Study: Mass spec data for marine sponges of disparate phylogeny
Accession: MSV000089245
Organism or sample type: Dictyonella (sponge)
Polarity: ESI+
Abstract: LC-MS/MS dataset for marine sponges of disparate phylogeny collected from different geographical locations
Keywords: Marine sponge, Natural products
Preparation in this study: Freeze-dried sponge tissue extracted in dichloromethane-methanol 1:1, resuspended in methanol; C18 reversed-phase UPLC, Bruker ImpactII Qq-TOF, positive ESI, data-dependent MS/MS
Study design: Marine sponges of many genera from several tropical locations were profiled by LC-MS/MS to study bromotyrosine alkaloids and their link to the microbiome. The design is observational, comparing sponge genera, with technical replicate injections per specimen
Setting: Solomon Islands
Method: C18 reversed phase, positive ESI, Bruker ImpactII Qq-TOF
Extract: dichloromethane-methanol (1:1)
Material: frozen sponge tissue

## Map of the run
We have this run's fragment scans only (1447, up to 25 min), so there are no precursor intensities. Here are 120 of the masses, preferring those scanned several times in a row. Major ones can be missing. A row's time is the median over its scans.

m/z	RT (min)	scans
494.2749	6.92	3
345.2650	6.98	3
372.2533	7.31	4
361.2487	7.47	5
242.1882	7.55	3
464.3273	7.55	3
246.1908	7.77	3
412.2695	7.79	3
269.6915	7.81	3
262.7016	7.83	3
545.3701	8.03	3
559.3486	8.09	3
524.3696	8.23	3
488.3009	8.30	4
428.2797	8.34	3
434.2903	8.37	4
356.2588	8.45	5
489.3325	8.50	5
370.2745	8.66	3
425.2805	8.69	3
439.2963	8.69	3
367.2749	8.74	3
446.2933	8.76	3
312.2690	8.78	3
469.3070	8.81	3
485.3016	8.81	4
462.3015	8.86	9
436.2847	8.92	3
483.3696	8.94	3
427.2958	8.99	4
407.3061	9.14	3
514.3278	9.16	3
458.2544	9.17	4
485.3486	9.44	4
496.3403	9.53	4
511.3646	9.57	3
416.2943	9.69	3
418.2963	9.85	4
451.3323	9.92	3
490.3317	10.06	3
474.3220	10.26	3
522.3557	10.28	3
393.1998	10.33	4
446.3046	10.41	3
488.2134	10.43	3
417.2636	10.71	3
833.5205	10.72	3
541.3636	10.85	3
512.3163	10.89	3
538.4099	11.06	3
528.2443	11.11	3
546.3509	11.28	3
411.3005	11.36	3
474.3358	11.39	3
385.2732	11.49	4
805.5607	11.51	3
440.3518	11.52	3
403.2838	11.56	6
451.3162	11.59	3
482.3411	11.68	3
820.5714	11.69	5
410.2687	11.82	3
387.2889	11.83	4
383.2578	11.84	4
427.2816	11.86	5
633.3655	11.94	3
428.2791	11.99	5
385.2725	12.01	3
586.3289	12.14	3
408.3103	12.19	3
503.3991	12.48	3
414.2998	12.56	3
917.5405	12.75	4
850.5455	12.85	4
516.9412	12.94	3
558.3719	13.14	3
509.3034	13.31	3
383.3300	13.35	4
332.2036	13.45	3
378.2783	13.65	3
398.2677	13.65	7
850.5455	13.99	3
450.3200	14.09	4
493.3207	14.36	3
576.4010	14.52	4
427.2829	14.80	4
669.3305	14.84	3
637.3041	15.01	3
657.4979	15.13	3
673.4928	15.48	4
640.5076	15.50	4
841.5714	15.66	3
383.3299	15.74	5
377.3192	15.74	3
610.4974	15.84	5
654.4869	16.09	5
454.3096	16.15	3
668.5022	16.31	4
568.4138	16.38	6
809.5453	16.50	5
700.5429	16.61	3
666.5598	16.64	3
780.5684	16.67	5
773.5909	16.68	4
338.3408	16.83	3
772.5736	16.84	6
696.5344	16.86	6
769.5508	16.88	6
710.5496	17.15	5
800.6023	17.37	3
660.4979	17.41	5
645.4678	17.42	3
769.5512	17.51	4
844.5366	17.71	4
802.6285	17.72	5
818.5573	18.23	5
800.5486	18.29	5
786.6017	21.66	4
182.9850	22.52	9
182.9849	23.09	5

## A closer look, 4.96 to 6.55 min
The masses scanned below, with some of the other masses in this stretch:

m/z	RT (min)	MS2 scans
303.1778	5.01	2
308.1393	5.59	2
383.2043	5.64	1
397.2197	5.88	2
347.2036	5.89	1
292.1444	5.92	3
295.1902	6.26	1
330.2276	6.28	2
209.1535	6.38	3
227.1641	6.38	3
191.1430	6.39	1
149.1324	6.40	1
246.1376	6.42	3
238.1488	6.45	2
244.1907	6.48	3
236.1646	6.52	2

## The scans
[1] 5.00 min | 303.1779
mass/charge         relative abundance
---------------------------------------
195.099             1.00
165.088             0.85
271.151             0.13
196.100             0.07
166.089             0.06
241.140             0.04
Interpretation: Composition C11H23N6O4+; not identified further. Confidence 0.90.
Assigned peaks: 271.151 C10H19N6O3+ (loss of CH4O)

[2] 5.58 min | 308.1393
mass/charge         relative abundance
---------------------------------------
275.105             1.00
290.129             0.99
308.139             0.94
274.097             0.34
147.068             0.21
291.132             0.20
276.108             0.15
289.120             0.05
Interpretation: C18H18N3O2+; most likely C18H17N3O2 as [M+H]+. No structure assigned. Confidence 0.73.
Assigned peaks: 274.097 C17H12N3O+; 290.129 C18H16N3O+ (loss of H2O); 308.139 C18H18N3O2+ (precursor)

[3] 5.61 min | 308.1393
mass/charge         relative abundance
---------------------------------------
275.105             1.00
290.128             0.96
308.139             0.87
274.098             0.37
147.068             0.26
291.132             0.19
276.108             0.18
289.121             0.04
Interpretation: C18H18N3O2+; most likely C18H17N3O2 as [M+H]+. No structure assigned. Confidence 0.73.
Assigned peaks: 274.098 C17H12N3O+; 290.128 C18H16N3O+ (loss of H2O); 308.139 C18H18N3O2+ (precursor)

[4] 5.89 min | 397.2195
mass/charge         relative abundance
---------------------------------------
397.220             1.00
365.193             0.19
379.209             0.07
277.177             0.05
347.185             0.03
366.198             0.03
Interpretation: C19H34NaO7+; most likely C19H34O7 as [M+Na]+. No structure assigned. Confidence 0.80.
Assigned peaks: 277.177 C15H26NaO3+; 365.193 C18H30NaO6+ (loss of CH4O); 379.209 C19H32NaO6+ (loss of H2O); 397.220 C19H34NaO7+ (precursor)
Ranked candidates for C19H34O7 [M+Na]+: CCC(O)C(C)=CC(O)CCCC1(OC)CC(C)C(CC(=O)OC)OO1, p=33%; none of these, p=67%

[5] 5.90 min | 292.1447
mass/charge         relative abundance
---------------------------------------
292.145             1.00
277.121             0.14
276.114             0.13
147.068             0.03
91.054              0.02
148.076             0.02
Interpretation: C18H18N3O+; most likely C18H17N3O as [M+H]+. No structure assigned. Confidence 0.94.
Assigned peaks: 91.054 C7H7+; 148.076 C9H10NO+; 276.114 C17H14N3O+ (loss of CH4); 292.145 C18H18N3O+ (precursor)

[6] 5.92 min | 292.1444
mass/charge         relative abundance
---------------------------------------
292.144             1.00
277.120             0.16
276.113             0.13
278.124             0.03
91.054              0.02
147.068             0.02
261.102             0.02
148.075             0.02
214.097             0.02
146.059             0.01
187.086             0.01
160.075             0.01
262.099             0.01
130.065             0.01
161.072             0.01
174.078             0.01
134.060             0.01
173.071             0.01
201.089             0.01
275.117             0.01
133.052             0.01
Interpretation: C18H18N3O+; most likely C18H17N3O as [M+H]+. No structure assigned. Confidence 0.84.
Assigned peaks: 91.054 C7H7+; 130.065 C9H8N+; 134.060 C8H8NO+; 146.059 C9H8NO+; 148.075 C9H10NO+; 160.075 C10H10NO+; 173.071 C10H9N2O+; 187.086 C11H11N2O+; 214.097 C12H12N3O+ (loss of C6H6); 261.102 C17H13N2O+ (loss of CH5N); 262.099 C16H12N3O+ (loss of C2H6); 275.117 C18H15N2O+ (loss of NH3); 276.113 C17H14N3O+ (loss of CH4); 292.144 C18H18N3O+ (precursor)

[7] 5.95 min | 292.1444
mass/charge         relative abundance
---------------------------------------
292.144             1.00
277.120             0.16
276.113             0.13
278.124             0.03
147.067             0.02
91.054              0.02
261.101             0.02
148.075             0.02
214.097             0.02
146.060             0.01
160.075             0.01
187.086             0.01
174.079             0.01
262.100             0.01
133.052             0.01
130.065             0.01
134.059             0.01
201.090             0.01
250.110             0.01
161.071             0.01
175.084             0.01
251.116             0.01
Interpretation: C18H18N3O+; most likely C18H17N3O as [M+H]+. No structure assigned. Confidence 0.84.
Assigned peaks: 91.054 C7H7+; 130.065 C9H8N+; 134.059 C8H8NO+; 146.060 C9H8NO+; 148.075 C9H10NO+; 160.075 C10H10NO+; 187.086 C11H11N2O+; 214.097 C12H12N3O+ (loss of C6H6); 261.101 C17H13N2O+ (loss of CH5N); 276.113 C17H14N3O+ (loss of CH4); 292.144 C18H18N3O+ (precursor)

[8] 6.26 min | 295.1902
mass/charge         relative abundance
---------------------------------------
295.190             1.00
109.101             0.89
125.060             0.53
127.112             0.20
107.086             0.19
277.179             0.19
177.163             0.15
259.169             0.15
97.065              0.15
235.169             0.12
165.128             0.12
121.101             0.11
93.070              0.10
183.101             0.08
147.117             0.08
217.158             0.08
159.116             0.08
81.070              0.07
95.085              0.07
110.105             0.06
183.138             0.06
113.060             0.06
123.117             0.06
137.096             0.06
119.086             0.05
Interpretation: Composition C17H27O4+; not identified further. Confidence 1.00.
Assigned peaks: 81.070 C6H9+; 93.070 C7H9+; 95.085 C7H11+; 97.065 C6H9O+; 107.086 C8H11+; 109.101 C8H13+; 113.060 C6H9O2+; 119.086 C9H11+; 121.101 C9H13+; 123.117 C9H15+; 125.060 C7H9O2+; 127.112 C8H15O+; 137.096 C9H13O+; 147.117 C11H15+; 159.116 C12H15+; 165.128 C11H17O+; 177.163 C13H21+; 183.101 C10H15O3+; 183.138 C11H19O2+; 217.158 C15H21O+ (loss of C2H6O3); 235.169 C15H23O2+ (loss of C2H4O2); 259.169 C17H23O2+ (loss of 2 H2O); 277.179 C17H25O3+ (loss of H2O); 295.190 C17H27O4+ (precursor)

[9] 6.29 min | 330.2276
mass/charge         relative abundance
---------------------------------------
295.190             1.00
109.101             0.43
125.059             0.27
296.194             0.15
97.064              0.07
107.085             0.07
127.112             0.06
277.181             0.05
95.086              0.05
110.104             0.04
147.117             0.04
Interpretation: C17H32NO5+; most likely C17H28O5 as [M+NH4]+. No structure assigned. Confidence 0.88.
Assigned peaks: 95.086 C7H11+; 97.064 C6H9O+; 107.085 C8H11+; 109.101 C8H13+; 125.059 C7H9O2+; 127.112 C8H15O+; 147.117 C11H15+; 277.181 C17H25O3+ (loss of 2 H2O + NH3); 295.190 C17H27O4+ (loss of H2O + NH3)

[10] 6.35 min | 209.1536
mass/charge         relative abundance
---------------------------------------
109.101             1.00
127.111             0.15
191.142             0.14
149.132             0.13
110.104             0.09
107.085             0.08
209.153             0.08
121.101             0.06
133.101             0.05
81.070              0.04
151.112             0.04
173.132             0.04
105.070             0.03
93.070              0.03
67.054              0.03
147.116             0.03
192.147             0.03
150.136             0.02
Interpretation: Composition C13H21O2+; not identified further. Confidence 0.99.
Assigned peaks: 81.070 C6H9+; 107.085 C8H11+; 109.101 C8H13+; 121.101 C9H13+ (loss of C4H8O2); 127.111 C8H15O+ (loss of C5H6O); 133.101 C10H13+ (loss of C3H8O2); 149.132 C11H17+ (loss of C2H4O2); 151.112 C10H15O+ (loss of C3H6O); 191.142 C13H19O+ (loss of H2O); 209.153 C13H21O2+ (precursor)

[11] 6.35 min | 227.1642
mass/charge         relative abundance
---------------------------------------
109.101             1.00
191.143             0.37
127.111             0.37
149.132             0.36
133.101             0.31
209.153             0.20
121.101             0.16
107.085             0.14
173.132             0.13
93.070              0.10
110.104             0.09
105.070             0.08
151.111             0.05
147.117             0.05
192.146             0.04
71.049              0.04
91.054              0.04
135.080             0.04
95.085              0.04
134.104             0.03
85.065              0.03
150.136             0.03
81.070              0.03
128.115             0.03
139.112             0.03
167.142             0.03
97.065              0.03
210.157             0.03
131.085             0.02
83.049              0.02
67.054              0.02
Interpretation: C13H23O3+; most likely C13H22O3 as [M+H]+. No structure assigned. Confidence 0.91.
Assigned peaks: 71.049 C4H7O+; 91.054 C7H7+; 93.070 C7H9+; 105.070 C8H9+; 107.085 C8H11+; 109.101 C8H13+; 121.101 C9H13+; 127.111 C8H15O+; 133.101 C10H13+; 147.117 C11H15+; 149.132 C11H17+ (loss of C2H6O3); 151.111 C10H15O+ (loss of C3H8O2); 173.132 C13H17+ (loss of 3 H2O); 191.143 C13H19O+ (loss of 2 H2O); 209.153 C13H21O2+ (loss of H2O)

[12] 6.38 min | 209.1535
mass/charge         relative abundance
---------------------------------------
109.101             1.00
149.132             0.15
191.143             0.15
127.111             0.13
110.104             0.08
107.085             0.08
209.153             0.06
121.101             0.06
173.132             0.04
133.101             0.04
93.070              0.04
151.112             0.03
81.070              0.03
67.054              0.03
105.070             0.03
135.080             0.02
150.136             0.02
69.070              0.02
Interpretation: Comes out with scan 11, and together they fit one molecule, C13H22O3, as [M+H]+ there and [M+H-H2O]+ here. That would make the ion C13H21O2+.
Assigned peaks: 107.085 C8H11+; 109.101 C8H13+; 121.101 C9H13+ (loss of C4H8O2); 127.111 C8H15O+ (loss of C5H6O); 149.132 C11H17+ (loss of C2H4O2); 191.143 C13H19O+ (loss of H2O); 209.153 C13H21O2+ (precursor)

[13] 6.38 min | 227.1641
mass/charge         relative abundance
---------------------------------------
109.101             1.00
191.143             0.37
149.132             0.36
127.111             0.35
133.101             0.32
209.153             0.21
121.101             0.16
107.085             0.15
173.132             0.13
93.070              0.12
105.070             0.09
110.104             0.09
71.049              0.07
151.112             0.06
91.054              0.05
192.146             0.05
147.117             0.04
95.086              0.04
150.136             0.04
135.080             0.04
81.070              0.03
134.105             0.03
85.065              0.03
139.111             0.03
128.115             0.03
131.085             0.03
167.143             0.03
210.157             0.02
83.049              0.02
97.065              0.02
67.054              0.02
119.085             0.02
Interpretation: C13H23O3+; most likely C13H22O3 as [M+H]+. No structure assigned. Confidence 0.91.
Assigned peaks: 71.049 C4H7O+; 91.054 C7H7+; 93.070 C7H9+; 95.086 C7H11+; 105.070 C8H9+; 107.085 C8H11+; 109.101 C8H13+; 121.101 C9H13+; 127.111 C8H15O+; 133.101 C10H13+; 147.117 C11H15+; 149.132 C11H17+ (loss of C2H6O3); 151.112 C10H15O+ (loss of C3H8O2); 173.132 C13H17+ (loss of 3 H2O); 191.143 C13H19O+ (loss of 2 H2O); 209.153 C13H21O2+ (loss of H2O)

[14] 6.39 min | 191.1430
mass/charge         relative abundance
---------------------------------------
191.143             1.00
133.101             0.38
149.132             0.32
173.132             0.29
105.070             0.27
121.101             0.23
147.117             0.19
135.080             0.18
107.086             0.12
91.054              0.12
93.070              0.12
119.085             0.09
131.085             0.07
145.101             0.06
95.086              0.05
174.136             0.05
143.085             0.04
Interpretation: Elutes with scan 11, and the two masses fit one molecule, C13H22O3, as [M+H]+ there and [M+H-2H2O]+ here. The ion is then C13H19O+.
Assigned peaks: 91.054 C7H7+; 93.070 C7H9+ (loss of C6H10O); 95.086 C7H11+ (loss of C6H8O); 105.070 C8H9+ (loss of C5H10O); 107.086 C8H11+ (loss of C5H8O); 119.085 C9H11+ (loss of C4H8O); 121.101 C9H13+ (loss of C4H6O); 131.085 C10H11+ (loss of C3H8O); 133.101 C10H13+ (loss of C3H6O); 135.080 C9H11O+ (loss of C4H8); 143.085 C11H11+; 145.101 C11H13+ (loss of C2H6O); 147.117 C11H15+ (loss of C2H4O); 149.132 C11H17+ (loss of C2H2O); 173.132 C13H17+ (loss of H2O); 191.143 C13H19O+ (precursor)

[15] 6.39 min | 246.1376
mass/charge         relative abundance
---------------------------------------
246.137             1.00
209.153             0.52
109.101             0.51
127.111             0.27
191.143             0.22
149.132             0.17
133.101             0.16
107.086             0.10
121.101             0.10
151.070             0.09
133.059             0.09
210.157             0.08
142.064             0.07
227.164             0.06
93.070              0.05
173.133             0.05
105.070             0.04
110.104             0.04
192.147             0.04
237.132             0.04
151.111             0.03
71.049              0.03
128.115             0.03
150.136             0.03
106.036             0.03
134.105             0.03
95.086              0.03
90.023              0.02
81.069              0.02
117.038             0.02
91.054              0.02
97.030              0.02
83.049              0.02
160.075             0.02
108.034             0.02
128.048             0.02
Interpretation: Fragments with one fitting formula: 173.133 C13H17+, 121.101 C9H13+, 109.101 C8H13+, 107.086 C8H11+, 93.070 C7H9+.

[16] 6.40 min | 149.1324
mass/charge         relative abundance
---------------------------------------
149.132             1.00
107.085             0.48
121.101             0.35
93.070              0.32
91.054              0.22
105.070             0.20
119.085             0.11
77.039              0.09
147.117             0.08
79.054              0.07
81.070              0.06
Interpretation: Composition C11H17+; not identified further. Confidence 1.00.
Assigned peaks: 77.039 C6H5+ (loss of C5H12); 79.054 C6H7+ (loss of C5H10); 81.070 C6H9+ (loss of C5H8); 91.054 C7H7+ (loss of C4H10); 93.070 C7H9+ (loss of C4H8); 105.070 C8H9+ (loss of C3H8); 107.085 C8H11+ (loss of C3H6); 119.085 C9H11+ (loss of C2H6); 121.101 C9H13+ (loss of C2H4); 149.132 C11H17+ (precursor)

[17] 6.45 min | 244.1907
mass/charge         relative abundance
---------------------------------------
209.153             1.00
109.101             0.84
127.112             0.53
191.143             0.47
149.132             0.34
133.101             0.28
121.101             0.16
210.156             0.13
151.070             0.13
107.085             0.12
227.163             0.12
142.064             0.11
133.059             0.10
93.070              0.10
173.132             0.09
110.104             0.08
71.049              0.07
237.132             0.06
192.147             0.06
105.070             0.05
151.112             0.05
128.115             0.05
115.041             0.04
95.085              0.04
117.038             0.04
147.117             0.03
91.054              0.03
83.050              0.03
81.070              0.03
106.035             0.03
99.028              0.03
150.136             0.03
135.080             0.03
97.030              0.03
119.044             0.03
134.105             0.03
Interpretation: C13H26NO3+; most likely C13H22O3 as [M+NH4]+. No structure assigned. Confidence 0.95.
Assigned peaks: 71.049 C4H7O+; 93.070 C7H9+; 105.070 C8H9+; 107.085 C8H11+; 109.101 C8H13+; 121.101 C9H13+; 127.112 C8H15O+; 133.101 C10H13+; 149.132 C11H17+; 151.112 C10H15O+; 173.132 C13H17+; 191.143 C13H19O+ (loss of 2 H2O + NH3); 209.153 C13H21O2+ (loss of H2O + NH3); 227.163 C13H23O3+ (loss of NH3)

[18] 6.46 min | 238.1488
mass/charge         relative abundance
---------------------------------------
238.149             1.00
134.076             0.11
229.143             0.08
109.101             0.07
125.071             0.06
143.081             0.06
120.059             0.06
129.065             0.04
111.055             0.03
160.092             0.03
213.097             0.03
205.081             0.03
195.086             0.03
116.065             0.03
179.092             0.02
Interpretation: Unassigned.

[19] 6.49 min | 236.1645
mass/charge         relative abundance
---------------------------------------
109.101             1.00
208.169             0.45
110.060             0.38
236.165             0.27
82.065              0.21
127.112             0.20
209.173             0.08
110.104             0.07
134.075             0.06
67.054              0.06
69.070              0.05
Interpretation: C14H22NO2+; most likely C14H21NO2 as [M+H]+. No structure assigned. Confidence 0.87.
Assigned peaks: 67.054 C5H7+; 69.070 C5H9+; 82.065 C5H8N+; 109.101 C8H13+; 110.060 C6H8NO+; 127.112 C8H15O+; 208.169 C13H22NO+ (loss of CO); 236.165 C14H22NO2+ (precursor)

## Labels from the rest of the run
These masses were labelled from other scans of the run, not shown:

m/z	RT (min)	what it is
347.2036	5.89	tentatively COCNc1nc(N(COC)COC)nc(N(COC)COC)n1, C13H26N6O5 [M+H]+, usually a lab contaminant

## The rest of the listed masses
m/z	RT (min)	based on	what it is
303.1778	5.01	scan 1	C11H23N6O4+
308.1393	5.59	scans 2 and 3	probably C18H17N3O2 [M+H]+
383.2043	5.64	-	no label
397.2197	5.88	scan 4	probably C19H34O7 [M+Na]+
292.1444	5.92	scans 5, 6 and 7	probably C18H17N3O [M+H]+
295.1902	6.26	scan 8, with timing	probably [M+H-H2O]+ of the molecule that gives 330.2276 (C17H28O5)
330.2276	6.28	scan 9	probably C17H28O5 [M+NH4]+
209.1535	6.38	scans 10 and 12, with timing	probably [M+H-H2O]+ of the molecule that gives 227.1641 (C13H22O3)
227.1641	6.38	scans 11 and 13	probably C13H22O3 [M+H]+
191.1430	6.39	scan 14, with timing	probably [M+H-2H2O]+ of the molecule that gives 227.1641 (C13H22O3)
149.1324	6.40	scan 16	C11H17+
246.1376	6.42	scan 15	no label
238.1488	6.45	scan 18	no label
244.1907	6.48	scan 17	probably C13H22O3 [M+NH4]+
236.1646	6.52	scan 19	probably C14H21NO2 [M+H]+

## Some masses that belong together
- At 6.28 min, 2 masses probably come from one molecule, C17H28O5: 330.2276 [M+NH4]+ and 295.1902 [M+H-H2O]+.
- At 6.38 min, 3 masses probably come from one molecule, C13H22O3: 227.1641 [M+H]+, 209.1535 [M+H-H2O]+ and 191.1430 [M+H-2H2O]+.